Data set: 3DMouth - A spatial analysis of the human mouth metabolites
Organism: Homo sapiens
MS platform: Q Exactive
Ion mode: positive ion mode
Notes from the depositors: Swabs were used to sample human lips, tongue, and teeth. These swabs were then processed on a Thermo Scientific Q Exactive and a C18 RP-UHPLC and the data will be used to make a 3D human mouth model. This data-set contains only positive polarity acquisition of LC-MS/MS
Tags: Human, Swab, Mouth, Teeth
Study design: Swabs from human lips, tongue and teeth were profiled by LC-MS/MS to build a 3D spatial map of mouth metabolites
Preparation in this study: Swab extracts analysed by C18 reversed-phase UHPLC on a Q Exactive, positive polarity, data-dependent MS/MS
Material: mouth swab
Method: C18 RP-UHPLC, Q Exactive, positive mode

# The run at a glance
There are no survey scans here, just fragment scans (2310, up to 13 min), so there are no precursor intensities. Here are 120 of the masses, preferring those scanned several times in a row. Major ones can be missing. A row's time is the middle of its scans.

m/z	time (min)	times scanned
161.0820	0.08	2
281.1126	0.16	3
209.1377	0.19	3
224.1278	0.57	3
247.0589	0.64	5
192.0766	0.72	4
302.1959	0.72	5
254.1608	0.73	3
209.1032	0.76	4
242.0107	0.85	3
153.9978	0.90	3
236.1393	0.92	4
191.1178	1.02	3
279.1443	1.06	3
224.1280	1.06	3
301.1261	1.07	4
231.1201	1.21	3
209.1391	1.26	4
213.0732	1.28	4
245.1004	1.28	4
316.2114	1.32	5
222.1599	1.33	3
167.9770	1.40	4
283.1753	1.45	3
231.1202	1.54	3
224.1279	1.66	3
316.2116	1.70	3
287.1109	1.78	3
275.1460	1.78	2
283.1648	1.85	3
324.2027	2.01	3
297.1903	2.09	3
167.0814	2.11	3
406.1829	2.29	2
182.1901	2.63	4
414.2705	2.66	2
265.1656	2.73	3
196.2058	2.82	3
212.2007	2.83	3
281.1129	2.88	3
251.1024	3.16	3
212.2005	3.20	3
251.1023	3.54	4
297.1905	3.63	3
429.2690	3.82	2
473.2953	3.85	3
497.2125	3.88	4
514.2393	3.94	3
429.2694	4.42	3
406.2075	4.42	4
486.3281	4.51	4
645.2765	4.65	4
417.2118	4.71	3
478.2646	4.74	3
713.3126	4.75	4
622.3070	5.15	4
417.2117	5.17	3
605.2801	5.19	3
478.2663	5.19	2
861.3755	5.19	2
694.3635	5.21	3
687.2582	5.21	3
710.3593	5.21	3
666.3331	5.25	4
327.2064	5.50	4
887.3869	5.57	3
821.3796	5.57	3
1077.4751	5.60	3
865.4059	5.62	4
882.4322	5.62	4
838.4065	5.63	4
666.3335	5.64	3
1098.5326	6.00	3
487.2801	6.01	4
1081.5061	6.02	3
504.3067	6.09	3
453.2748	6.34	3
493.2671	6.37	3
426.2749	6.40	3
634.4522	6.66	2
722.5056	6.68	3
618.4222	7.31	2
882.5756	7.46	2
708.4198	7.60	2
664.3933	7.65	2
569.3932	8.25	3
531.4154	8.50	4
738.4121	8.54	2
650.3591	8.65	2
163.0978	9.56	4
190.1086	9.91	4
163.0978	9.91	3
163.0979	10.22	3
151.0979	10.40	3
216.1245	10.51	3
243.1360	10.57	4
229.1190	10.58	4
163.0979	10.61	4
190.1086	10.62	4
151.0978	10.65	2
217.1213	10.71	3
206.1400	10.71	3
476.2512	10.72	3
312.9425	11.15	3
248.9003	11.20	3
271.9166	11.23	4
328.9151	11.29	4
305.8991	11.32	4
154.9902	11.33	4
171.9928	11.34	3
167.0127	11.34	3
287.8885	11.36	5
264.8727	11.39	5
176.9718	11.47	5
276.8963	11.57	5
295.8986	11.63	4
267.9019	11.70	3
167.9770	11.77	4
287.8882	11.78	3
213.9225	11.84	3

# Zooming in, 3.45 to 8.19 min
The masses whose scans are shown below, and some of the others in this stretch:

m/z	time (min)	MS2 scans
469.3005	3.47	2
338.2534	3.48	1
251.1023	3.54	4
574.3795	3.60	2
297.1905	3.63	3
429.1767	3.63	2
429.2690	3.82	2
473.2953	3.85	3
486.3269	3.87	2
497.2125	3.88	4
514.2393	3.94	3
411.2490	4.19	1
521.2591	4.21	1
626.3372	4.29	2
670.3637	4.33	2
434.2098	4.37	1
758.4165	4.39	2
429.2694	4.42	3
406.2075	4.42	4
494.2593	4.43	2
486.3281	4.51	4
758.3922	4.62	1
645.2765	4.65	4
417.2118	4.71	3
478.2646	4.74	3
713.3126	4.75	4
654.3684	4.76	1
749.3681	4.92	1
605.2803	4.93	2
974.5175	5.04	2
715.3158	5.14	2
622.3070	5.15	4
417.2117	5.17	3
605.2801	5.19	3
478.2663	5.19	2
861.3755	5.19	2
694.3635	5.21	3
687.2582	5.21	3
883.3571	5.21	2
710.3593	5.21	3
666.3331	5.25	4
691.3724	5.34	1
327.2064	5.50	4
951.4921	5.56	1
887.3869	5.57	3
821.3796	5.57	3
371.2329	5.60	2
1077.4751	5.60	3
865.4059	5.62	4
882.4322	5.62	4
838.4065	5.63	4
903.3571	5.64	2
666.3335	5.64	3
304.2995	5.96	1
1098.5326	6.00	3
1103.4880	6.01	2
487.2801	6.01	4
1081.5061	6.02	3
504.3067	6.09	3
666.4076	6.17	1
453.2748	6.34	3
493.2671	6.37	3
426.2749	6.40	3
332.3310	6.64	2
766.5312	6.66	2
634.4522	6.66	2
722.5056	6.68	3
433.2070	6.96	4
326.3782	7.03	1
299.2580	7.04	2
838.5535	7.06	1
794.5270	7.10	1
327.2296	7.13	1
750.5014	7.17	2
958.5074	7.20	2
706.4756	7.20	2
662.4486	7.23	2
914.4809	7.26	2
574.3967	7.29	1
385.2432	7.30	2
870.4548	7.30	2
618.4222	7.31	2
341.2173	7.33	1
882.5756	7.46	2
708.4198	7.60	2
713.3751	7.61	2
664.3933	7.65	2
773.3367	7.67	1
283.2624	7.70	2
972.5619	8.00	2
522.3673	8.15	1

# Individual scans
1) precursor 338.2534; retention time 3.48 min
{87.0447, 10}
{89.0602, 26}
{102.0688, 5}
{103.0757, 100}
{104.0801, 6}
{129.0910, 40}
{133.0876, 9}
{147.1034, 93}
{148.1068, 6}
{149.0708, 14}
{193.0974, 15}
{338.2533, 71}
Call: Ion formula C16H36NO6+; adduct and structure open. This ion alone may not settle the call.

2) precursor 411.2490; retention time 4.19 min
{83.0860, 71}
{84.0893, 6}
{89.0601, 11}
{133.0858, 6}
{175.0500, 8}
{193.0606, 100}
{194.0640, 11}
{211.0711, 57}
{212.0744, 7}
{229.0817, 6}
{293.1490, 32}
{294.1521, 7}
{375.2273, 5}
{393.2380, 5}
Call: Assigned product ions: 211.0711 C9H11N2O4+, 193.0606 C9H9N2O3+, 83.0860 C6H11+. Best formula C21H34N2O6 as [M+H]+; not identified further.

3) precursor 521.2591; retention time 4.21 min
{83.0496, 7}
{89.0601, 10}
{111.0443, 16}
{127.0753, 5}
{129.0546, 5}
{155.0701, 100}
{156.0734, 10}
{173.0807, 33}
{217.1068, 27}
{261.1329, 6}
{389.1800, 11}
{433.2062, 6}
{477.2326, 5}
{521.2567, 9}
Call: Fragment formulas: 217.1068 C10H17O5+, 173.0807 C8H13O4+, 111.0443 C6H7O2+. Ion formula C24H41O12+; adduct and structure open. Likely class: Carboxylic acids and derivatives.

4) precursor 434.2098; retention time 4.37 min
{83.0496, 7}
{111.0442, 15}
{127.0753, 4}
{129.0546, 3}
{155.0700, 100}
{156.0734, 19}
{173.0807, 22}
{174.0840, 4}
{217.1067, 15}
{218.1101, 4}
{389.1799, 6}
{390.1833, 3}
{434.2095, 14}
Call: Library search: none. No confident formula. Small ions: 111.0442 C6H7O2+, 83.0496 C5H7O+.

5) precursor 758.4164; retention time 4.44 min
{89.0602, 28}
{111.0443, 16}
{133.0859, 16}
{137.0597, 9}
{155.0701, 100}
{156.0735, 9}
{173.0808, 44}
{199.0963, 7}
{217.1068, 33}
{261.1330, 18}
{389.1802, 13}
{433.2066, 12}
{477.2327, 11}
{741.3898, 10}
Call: Assigned product ions: 217.1068 C10H17O5+, 173.0808 C8H13O4+, 89.0602 C4H9O2+. Best ion formula, uncertain: C34H64NO17+.

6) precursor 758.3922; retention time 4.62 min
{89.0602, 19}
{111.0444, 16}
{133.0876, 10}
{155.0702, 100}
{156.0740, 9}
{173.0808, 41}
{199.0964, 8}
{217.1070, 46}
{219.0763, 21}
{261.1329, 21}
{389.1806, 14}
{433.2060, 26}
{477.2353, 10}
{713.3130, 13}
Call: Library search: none. No confident formula. Small ions: 111.0444 C6H7O2+, 89.0602 C4H9O2+. Commonly read as 89.0602 (polyethylene glycol unit), though other structures fit.

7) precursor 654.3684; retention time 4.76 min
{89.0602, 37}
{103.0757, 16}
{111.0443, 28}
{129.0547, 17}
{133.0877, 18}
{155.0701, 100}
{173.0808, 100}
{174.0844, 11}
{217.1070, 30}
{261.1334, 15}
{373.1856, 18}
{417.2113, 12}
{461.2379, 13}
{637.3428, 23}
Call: Formula C30H52O14 ([M+NH4]+), rings plus double bonds: 5. No structure assigned.

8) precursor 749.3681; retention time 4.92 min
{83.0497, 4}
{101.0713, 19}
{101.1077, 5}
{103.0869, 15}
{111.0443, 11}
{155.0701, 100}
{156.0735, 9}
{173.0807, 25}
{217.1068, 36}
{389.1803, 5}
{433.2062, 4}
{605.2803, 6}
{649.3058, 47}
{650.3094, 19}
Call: Assigned ions: 173.0807 C8H13O4+, 103.0869 C4H11N2O+, 101.0713 C4H9N2O+. Ion C40H46FN10O4+; neutral C40H45FN10O4, RDBE 23; structure open.

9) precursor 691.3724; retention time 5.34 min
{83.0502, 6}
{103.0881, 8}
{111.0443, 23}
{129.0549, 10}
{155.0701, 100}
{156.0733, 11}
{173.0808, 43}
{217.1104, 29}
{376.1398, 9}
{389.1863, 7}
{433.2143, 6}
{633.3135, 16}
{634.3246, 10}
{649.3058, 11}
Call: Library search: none. No confident formula. Small ions: 129.0549 C6H9O3+, 111.0443 C6H7O2+.

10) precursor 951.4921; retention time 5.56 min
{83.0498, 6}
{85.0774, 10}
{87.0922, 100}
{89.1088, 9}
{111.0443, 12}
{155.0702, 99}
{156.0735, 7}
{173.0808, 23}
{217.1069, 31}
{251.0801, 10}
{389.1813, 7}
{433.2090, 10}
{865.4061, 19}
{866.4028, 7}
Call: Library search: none. No confident formula. Small ions: 111.0443 C6H7O2+, 87.0922 C4H11N2+, 83.0498 C5H7O+.

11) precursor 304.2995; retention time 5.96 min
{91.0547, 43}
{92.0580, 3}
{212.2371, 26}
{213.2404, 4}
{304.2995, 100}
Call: Fragments: 212.2371 C14H30N+, 91.0547 C7H7+. Benzododecinium, CCCCCCCCCCCC[N+](C)(C)Cc1ccccc1 or a close isomer (C21H38N, [M]+). Likely class: Benzene and substituted derivatives.

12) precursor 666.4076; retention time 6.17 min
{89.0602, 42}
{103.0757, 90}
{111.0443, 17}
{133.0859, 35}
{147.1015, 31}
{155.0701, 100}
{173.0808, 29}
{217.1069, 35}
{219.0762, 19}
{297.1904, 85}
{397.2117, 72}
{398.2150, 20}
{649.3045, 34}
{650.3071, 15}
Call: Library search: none. No confident formula. Small ions: 111.0443 C6H7O2+, 103.0757 C5H11O2+, 89.0602 C4H9O2+. Commonly read as 89.0602 (polyethylene glycol unit), though other structures fit.

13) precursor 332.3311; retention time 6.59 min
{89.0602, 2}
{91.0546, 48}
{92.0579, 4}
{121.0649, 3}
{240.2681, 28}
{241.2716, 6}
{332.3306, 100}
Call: Fragments: 240.2681 C16H34N+, 91.0546 C7H7+. Benzyl-dimethyl-tetradecylammonium, CCCCCCCCCCCCCC[N+](C)(C)Cc1ccccc1 or a close isomer (C23H42N, [M]+). Likely class: Benzene and substituted derivatives.

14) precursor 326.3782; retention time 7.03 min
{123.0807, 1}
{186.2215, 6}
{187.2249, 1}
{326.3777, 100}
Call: Didecyl-dimethylammonium, CCCCCCCCCC[N+](C)(C)CCCCCCCCCC or a close isomer (C22H48N, [M]+).

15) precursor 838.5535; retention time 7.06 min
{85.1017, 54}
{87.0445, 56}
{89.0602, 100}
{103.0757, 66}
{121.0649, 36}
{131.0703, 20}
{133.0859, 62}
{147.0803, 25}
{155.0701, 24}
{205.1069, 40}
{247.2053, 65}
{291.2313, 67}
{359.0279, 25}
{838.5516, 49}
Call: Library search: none. No confident formula. Small ions: 121.0649 C8H9O+, 103.0757 C5H11O2+, 89.0602 C4H9O2+, 87.0445 C4H7O2+, 85.1017 C6H13+. Commonly read as 89.0602 (polyethylene glycol unit), though other structures fit.

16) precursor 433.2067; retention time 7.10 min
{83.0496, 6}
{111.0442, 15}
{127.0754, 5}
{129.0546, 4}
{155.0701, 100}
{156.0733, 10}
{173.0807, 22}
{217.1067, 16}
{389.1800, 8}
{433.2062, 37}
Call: [M+H]+ of C20H32O10; best candidate, uncertain: 1,4,7,14,17,20-hexaoxacyclohexacosane-8,13,21,26-tetrone, O=C1CCCCC(=O)OCCOCCOC(=O)CCCCC(=O)OCCOCCO1.
Candidates for C20H32O10 [M+H]+, with the chance of each:
1,4,7,14,17,20-hexaoxacyclohexacosane-8,13,21,26-tetrone, O=C1CCCCC(=O)OCCOCCOC(=O)CCCCC(=O)OCCOCCO1: 0.67
something else: 0.33

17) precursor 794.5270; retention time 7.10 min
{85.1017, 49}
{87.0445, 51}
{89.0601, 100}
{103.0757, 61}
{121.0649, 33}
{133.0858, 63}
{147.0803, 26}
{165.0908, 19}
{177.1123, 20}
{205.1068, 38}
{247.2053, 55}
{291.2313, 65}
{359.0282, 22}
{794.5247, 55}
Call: Assigned product ions: 291.2313 C19H31O2+, 103.0757 C5H11O2+, 89.0601 C4H9O2+. Best ion formula, uncertain: C40H76NO14+.
Candidates for C40H72O14 [M+NH4]+, with the chance of each:
CCCCCCCCCc1ccc(OCCOCCOCCOCCOCCOCCOCCOCCOCCOCCOCCOCCC(=O)O)cc1: 0.13
something else: 0.87

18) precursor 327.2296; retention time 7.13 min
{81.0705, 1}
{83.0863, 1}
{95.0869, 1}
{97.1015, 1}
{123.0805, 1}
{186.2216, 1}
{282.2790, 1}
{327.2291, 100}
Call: Best ion formula, uncertain: C20H32NaO2+. This scan alone may not settle the call.

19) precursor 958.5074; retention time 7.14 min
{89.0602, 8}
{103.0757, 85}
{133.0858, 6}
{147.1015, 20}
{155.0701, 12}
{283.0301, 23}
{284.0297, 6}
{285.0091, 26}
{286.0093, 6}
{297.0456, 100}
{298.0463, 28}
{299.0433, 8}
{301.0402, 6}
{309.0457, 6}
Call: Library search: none. No confident formula. Small ions: 103.0757 C5H11O2+, 89.0602 C4H9O2+.

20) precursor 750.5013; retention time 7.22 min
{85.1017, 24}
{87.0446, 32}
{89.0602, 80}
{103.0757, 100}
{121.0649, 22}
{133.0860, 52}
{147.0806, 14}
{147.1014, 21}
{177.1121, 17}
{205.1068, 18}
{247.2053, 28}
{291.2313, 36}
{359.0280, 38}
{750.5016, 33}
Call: Assigned product ions: 291.2313 C19H31O2+, 103.0757 C5H11O2+, 89.0602 C4H9O2+. Likely formula C38H68O13 ([M+NH4]+, ion C38H72NO13+).
Candidates for C38H68O13 [M+NH4]+, with the chance of each:
CCCCCCCCCc1ccc(OCCOCCOCCOCCOCCOCCOCCOCCOCCOCCOCCC(=O)O)cc1: 0.24
CCCCCCCCCc1ccc(OCCOCCOCCOCCOCCOCCOCCOCCOCCOCCOCC(=O)OC)cc1: 0.04
something else: 0.72

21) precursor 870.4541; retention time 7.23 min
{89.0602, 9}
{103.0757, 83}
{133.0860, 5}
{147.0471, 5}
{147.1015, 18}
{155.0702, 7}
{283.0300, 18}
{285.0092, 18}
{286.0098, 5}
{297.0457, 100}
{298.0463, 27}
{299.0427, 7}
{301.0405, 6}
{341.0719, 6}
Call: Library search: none. No confident formula. Small ions: 103.0757 C5H11O2+, 89.0602 C4H9O2+.

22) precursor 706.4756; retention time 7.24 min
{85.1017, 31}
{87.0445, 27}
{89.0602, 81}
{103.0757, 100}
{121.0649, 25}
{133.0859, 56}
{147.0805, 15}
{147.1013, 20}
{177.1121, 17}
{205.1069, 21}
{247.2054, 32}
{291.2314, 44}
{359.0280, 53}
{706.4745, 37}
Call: [M+NH4]+ of C36H64O12; a weak lead is CCCCCCCCCc1ccc(OCCOCCOCCOCCOCCOCCOCCOCCOCCOCCC(=O)O)cc1 or something close to it.
Candidates for C36H64O12 [M+NH4]+, with the chance of each:
CCCCCCCCCc1ccc(OCCOCCOCCOCCOCCOCCOCCOCCOCCOCCC(=O)O)cc1: 0.11
CCCCCCCCCc1ccc(OCCOCCOCCOCCOCCOCCOCCOCCOCCOCC(=O)OC)cc1: 0.05
something else: 0.84

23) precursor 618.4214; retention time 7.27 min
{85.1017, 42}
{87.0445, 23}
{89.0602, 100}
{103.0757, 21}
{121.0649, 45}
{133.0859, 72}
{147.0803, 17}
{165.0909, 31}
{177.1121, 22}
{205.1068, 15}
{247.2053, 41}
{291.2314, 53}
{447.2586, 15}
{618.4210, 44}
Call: Peaks explained: 291.2314 C19H31O2+, 247.2053 C17H27O+, 165.0909 C10H13O2+, 121.0649 C8H9O+, 89.0602 C4H9O2+, 85.1017 C6H13+. Likely formula C32H56O10 ([M+NH4]+, ion C32H60NO10+).

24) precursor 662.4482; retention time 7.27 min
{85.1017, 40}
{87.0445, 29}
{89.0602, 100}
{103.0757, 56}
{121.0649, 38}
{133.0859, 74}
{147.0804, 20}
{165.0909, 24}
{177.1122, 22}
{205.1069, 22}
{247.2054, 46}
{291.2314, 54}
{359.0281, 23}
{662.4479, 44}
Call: Best ion formula, uncertain: C34H64NO11+.

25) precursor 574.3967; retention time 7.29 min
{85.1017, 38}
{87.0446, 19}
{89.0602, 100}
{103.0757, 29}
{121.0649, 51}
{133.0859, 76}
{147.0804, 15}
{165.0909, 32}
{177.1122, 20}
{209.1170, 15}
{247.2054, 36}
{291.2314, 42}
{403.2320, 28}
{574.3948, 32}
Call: Assigned ions: 121.0649 C8H9O+, 89.0602 C4H9O2+. [M+NH4]+ of C30H52O9; a weak lead is CCCCCCCCCc1ccc(OCCOCCOCCOCCOCCOCCOCCC(=O)O)cc1 or something close to it.
Candidates for C30H52O9 [M+NH4]+, with the chance of each:
CCCCCCCCCc1ccc(OCCOCCOCCOCCOCCOCCOCCC(=O)O)cc1: 0.29
CCCCCCCCCc1ccc(OCCOCCOCCOCCOCCOCCOCCOC=O)cc1 (in silico): 0.04
something else: 0.67

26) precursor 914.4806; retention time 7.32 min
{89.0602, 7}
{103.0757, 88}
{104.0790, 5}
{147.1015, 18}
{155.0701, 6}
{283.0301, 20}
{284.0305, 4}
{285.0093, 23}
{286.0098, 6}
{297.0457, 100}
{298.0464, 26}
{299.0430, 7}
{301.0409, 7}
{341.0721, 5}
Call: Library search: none. No confident formula. Small ions: 103.0757 C5H11O2+, 89.0602 C4H9O2+.

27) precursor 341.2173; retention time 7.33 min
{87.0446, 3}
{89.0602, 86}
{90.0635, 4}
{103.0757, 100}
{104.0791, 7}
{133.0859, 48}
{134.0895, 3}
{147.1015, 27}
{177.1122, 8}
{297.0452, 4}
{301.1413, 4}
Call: Peaks explained: 103.0757 C5H11O2+, 89.0602 C4H9O2+. [M+H]+ of C15H32O8; a weak lead is COCCOCCOCCOCCOCCOCCOCCO or something close to it.
Candidates for C15H32O8 [M+H]+, with the chance of each:
COCCOCCOCCOCCOCCOCCOCCO: 0.41
something else: 0.59

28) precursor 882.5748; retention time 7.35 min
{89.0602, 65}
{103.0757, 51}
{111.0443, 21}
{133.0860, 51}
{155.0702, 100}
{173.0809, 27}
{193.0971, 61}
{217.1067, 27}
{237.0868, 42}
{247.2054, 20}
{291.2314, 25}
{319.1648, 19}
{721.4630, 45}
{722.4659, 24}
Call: Fragments: 291.2314 C19H31O2+, 217.1067 C10H17O5+, 173.0809 C8H13O4+, 111.0443 C6H7O2+, 103.0757 C5H11O2+, 89.0602 C4H9O2+. Best ion formula, uncertain: C44H84NO16+.

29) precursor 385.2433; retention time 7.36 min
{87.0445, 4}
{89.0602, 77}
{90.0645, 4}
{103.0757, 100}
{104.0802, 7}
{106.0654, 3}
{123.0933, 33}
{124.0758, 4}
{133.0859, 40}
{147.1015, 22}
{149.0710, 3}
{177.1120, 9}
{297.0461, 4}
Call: Fragment formulas: 177.1120 C8H17O4+, 147.1015 C7H15O3+, 103.0757 C5H11O2+, 89.0602 C4H9O2+. [M+H]+ of C17H36O9; a weak lead is COCCOCCOCCOCCOCCOCCOCCOCCO or something close to it.
Candidates for C17H36O9 [M+H]+, with the chance of each:
COCCOCCOCCOCCOCCOCCOCCOCCO: 0.39
something else: 0.61

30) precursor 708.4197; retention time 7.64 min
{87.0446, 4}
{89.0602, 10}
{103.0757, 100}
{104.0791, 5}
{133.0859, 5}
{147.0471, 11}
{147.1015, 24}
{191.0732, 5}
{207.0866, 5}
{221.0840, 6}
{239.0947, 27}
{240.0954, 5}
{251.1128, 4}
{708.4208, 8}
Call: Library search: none. No confident formula. Small ions: 103.0757 C5H11O2+, 89.0602 C4H9O2+.

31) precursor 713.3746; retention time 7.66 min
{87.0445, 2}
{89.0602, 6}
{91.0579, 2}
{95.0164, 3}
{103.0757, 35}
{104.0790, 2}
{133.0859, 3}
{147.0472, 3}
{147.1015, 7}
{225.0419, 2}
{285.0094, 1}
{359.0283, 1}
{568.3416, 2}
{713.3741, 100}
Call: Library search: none. No confident formula. Small ions: 103.0757 C5H11O2+, 89.0602 C4H9O2+, 87.0445 C4H7O2+. Commonly read as 89.0602 (polyethylene glycol unit), though other structures fit.

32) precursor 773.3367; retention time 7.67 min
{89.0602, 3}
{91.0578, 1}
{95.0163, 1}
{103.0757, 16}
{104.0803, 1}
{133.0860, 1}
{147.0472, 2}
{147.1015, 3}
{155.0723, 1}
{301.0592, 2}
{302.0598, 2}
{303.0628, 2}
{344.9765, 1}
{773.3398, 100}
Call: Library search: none. No confident formula. Small ions: 103.0757 C5H11O2+, 89.0602 C4H9O2+. Commonly read as 89.0602 (polyethylene glycol unit), though other structures fit.

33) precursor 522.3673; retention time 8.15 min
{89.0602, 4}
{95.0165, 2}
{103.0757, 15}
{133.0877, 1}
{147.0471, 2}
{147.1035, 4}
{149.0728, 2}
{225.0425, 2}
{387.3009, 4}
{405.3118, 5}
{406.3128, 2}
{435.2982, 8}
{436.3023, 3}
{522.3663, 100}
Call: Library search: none. No confident formula. Small ions: 103.0757 C5H11O2+, 89.0602 C4H9O2+. Commonly read as 89.0602 (polyethylene glycol unit), though other structures fit.

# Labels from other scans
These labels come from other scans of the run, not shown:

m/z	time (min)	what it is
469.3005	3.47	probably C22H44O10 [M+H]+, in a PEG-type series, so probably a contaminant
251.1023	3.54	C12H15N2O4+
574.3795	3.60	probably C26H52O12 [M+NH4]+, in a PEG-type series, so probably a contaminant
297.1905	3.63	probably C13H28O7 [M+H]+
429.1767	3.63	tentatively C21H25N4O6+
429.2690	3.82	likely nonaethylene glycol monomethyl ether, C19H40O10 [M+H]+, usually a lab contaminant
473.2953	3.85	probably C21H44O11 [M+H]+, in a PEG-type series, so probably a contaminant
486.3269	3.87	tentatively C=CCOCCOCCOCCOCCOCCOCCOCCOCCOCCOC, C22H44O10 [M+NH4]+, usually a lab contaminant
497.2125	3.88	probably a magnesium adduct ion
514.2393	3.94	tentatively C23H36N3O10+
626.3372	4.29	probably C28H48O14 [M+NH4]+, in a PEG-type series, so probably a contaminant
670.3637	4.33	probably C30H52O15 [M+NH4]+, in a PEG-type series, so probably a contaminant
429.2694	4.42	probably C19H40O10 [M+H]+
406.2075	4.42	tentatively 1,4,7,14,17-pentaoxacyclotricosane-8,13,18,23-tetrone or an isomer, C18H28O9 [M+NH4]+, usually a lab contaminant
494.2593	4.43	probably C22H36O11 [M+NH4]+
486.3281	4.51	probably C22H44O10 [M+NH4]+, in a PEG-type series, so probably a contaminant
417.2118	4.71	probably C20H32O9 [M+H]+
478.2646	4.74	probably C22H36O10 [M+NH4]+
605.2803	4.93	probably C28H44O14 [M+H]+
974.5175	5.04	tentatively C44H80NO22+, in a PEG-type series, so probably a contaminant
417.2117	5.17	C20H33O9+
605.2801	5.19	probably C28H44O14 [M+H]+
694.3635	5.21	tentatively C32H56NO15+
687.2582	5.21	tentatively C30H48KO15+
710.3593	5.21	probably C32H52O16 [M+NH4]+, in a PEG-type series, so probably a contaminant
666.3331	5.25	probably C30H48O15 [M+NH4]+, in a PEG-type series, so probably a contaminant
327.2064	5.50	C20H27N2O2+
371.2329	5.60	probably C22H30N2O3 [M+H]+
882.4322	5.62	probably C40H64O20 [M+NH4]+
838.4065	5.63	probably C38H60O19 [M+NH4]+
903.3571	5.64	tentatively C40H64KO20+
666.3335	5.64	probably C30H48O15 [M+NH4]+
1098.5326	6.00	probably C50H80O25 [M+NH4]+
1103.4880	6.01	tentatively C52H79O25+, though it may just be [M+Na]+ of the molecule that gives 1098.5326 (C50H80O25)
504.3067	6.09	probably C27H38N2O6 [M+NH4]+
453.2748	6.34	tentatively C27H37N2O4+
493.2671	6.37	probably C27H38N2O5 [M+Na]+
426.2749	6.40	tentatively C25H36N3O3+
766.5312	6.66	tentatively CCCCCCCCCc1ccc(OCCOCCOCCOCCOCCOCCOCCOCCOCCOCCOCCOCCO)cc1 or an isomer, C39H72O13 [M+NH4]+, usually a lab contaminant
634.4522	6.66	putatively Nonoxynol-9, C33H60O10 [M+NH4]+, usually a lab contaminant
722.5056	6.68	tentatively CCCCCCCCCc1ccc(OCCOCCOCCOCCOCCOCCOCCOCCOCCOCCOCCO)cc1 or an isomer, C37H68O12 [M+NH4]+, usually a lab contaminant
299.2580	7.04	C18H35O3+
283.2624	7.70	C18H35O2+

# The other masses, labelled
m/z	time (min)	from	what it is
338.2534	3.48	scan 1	probably C16H36NO6+, in a PEG-type series, so probably a contaminant
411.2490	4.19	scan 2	probably C21H34N2O6 [M+H]+
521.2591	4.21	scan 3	C24H41O12+, in a PEG-type series, so probably a contaminant
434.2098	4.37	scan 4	not assigned
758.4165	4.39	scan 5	tentatively C34H64NO17+, in a PEG-type series, so probably a contaminant
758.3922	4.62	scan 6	not assigned
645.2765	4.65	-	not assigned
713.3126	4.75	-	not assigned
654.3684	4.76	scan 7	probably C30H52O14 [M+NH4]+
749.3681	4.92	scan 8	C40H46FN10O4+
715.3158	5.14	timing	probably [M+Na]+ of the molecule that gives 710.3593 (C32H52O16), in a PEG-type series, so probably a contaminant
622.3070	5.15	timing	probably [M+NH4]+ of the molecule that gives 605.2801 (C28H44O14)
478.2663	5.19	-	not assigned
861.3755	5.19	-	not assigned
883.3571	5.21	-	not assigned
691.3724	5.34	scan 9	not assigned
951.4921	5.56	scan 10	not assigned
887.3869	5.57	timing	probably [M+Na]+ of the molecule that gives 882.4322 (C40H64O20)
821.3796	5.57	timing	probably [M+H]+ of the molecule that gives 838.4065 (C38H60O19)
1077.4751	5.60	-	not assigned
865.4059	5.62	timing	probably [M+H]+ of the molecule that gives 882.4322 (C40H64O20)
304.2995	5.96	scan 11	Benzododecinium or an isomer, C21H38N [M]+, usually a lab contaminant
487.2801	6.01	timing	probably [M+H]+ of the molecule that gives 504.3067 (C27H38N2O6)
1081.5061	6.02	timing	probably [M+H]+ of the molecule that gives 1098.5326 (C50H80O25)
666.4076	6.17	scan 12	not assigned
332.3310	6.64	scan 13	Benzyl-dimethyl-tetradecylammonium or an isomer, C23H42N [M]+, usually a lab contaminant
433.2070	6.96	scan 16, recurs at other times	tentatively 1,4,7,14,17,20-hexaoxacyclohexacosane-8,13,21,26-tetrone, C20H32O10 [M+H]+, usually a lab contaminant (perhaps background, or a peak's tail)
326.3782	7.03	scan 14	Didecyl-dimethylammonium or an isomer, C22H48N [M]+, usually a lab contaminant
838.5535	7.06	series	probably a PEG-type polymer or detergent, in a series 44.026 Da apart in neutral mass
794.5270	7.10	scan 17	tentatively C40H76NO14+, in a PEG-type series, so probably a contaminant
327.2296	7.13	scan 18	tentatively C20H32NaO2+
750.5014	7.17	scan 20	probably C38H68O13 [M+NH4]+, in a PEG-type series, so probably a contaminant
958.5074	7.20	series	probably a PEG-type polymer or detergent, in a series 44.026 Da apart in neutral mass
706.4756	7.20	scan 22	tentatively CCCCCCCCCc1ccc(OCCOCCOCCOCCOCCOCCOCCOCCOCCOCCC(=O)O)cc1 or an isomer, C36H64O12 [M+NH4]+, usually a lab contaminant
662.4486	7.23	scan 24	tentatively C34H64NO11+, in a PEG-type series, so probably a contaminant
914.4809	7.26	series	probably a PEG-type polymer or detergent, in a series 44.026 Da apart in neutral mass
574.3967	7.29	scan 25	tentatively CCCCCCCCCc1ccc(OCCOCCOCCOCCOCCOCCOCCC(=O)O)cc1 or an isomer, C30H52O9 [M+NH4]+, usually a lab contaminant
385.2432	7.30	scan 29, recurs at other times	tentatively COCCOCCOCCOCCOCCOCCOCCOCCO or an isomer, C17H36O9 [M+H]+, usually a lab contaminant (perhaps background, or a peak's tail)
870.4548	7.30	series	probably a PEG-type polymer or detergent, in a series 44.026 Da apart in neutral mass
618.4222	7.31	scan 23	probably C32H56O10 [M+NH4]+, in a PEG-type series, so probably a contaminant
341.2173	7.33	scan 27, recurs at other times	tentatively COCCOCCOCCOCCOCCOCCOCCO or an isomer, C15H32O8 [M+H]+, usually a lab contaminant (perhaps background, or a peak's tail)
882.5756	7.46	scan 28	tentatively C44H84NO16+
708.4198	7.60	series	probably a PEG-type polymer or detergent, in a series 44.026 Da apart in neutral mass
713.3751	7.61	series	probably a PEG-type polymer or detergent, in a series 44.026 Da apart in neutral mass
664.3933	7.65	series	probably a PEG-type polymer or detergent, in a series 44.026 Da apart in neutral mass
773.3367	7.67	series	probably a PEG-type polymer or detergent, in a series 44.026 Da apart in neutral mass
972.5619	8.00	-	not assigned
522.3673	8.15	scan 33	not assigned

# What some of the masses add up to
- At 5.19 min, 2 masses probably come from one molecule, C28H44O14: 605.2801 [M+H]+ and 622.3070 [M+NH4]+.
- At 5.21 min, 2 masses probably come from one molecule, C32H52O16, in a PEG-type series, so probably a contaminant: 710.3593 [M+NH4]+ and 715.3158 [M+Na]+.
- At 5.62 min, 3 masses probably come from one molecule, C40H64O20: 882.4322 [M+NH4]+, 865.4059 [M+H]+ and 887.3869 [M+Na]+.
- At 5.63 min, 2 masses probably come from one molecule, C38H60O19: 838.4065 [M+NH4]+ and 821.3796 [M+H]+.
- At 6.00 min, 2 masses probably come from one molecule, C50H80O25: 1098.5326 [M+NH4]+ and 1081.5061 [M+H]+.
- At 6.09 min, 2 masses probably come from one molecule, C27H38N2O6: 504.3067 [M+NH4]+ and 487.2801 [M+H]+.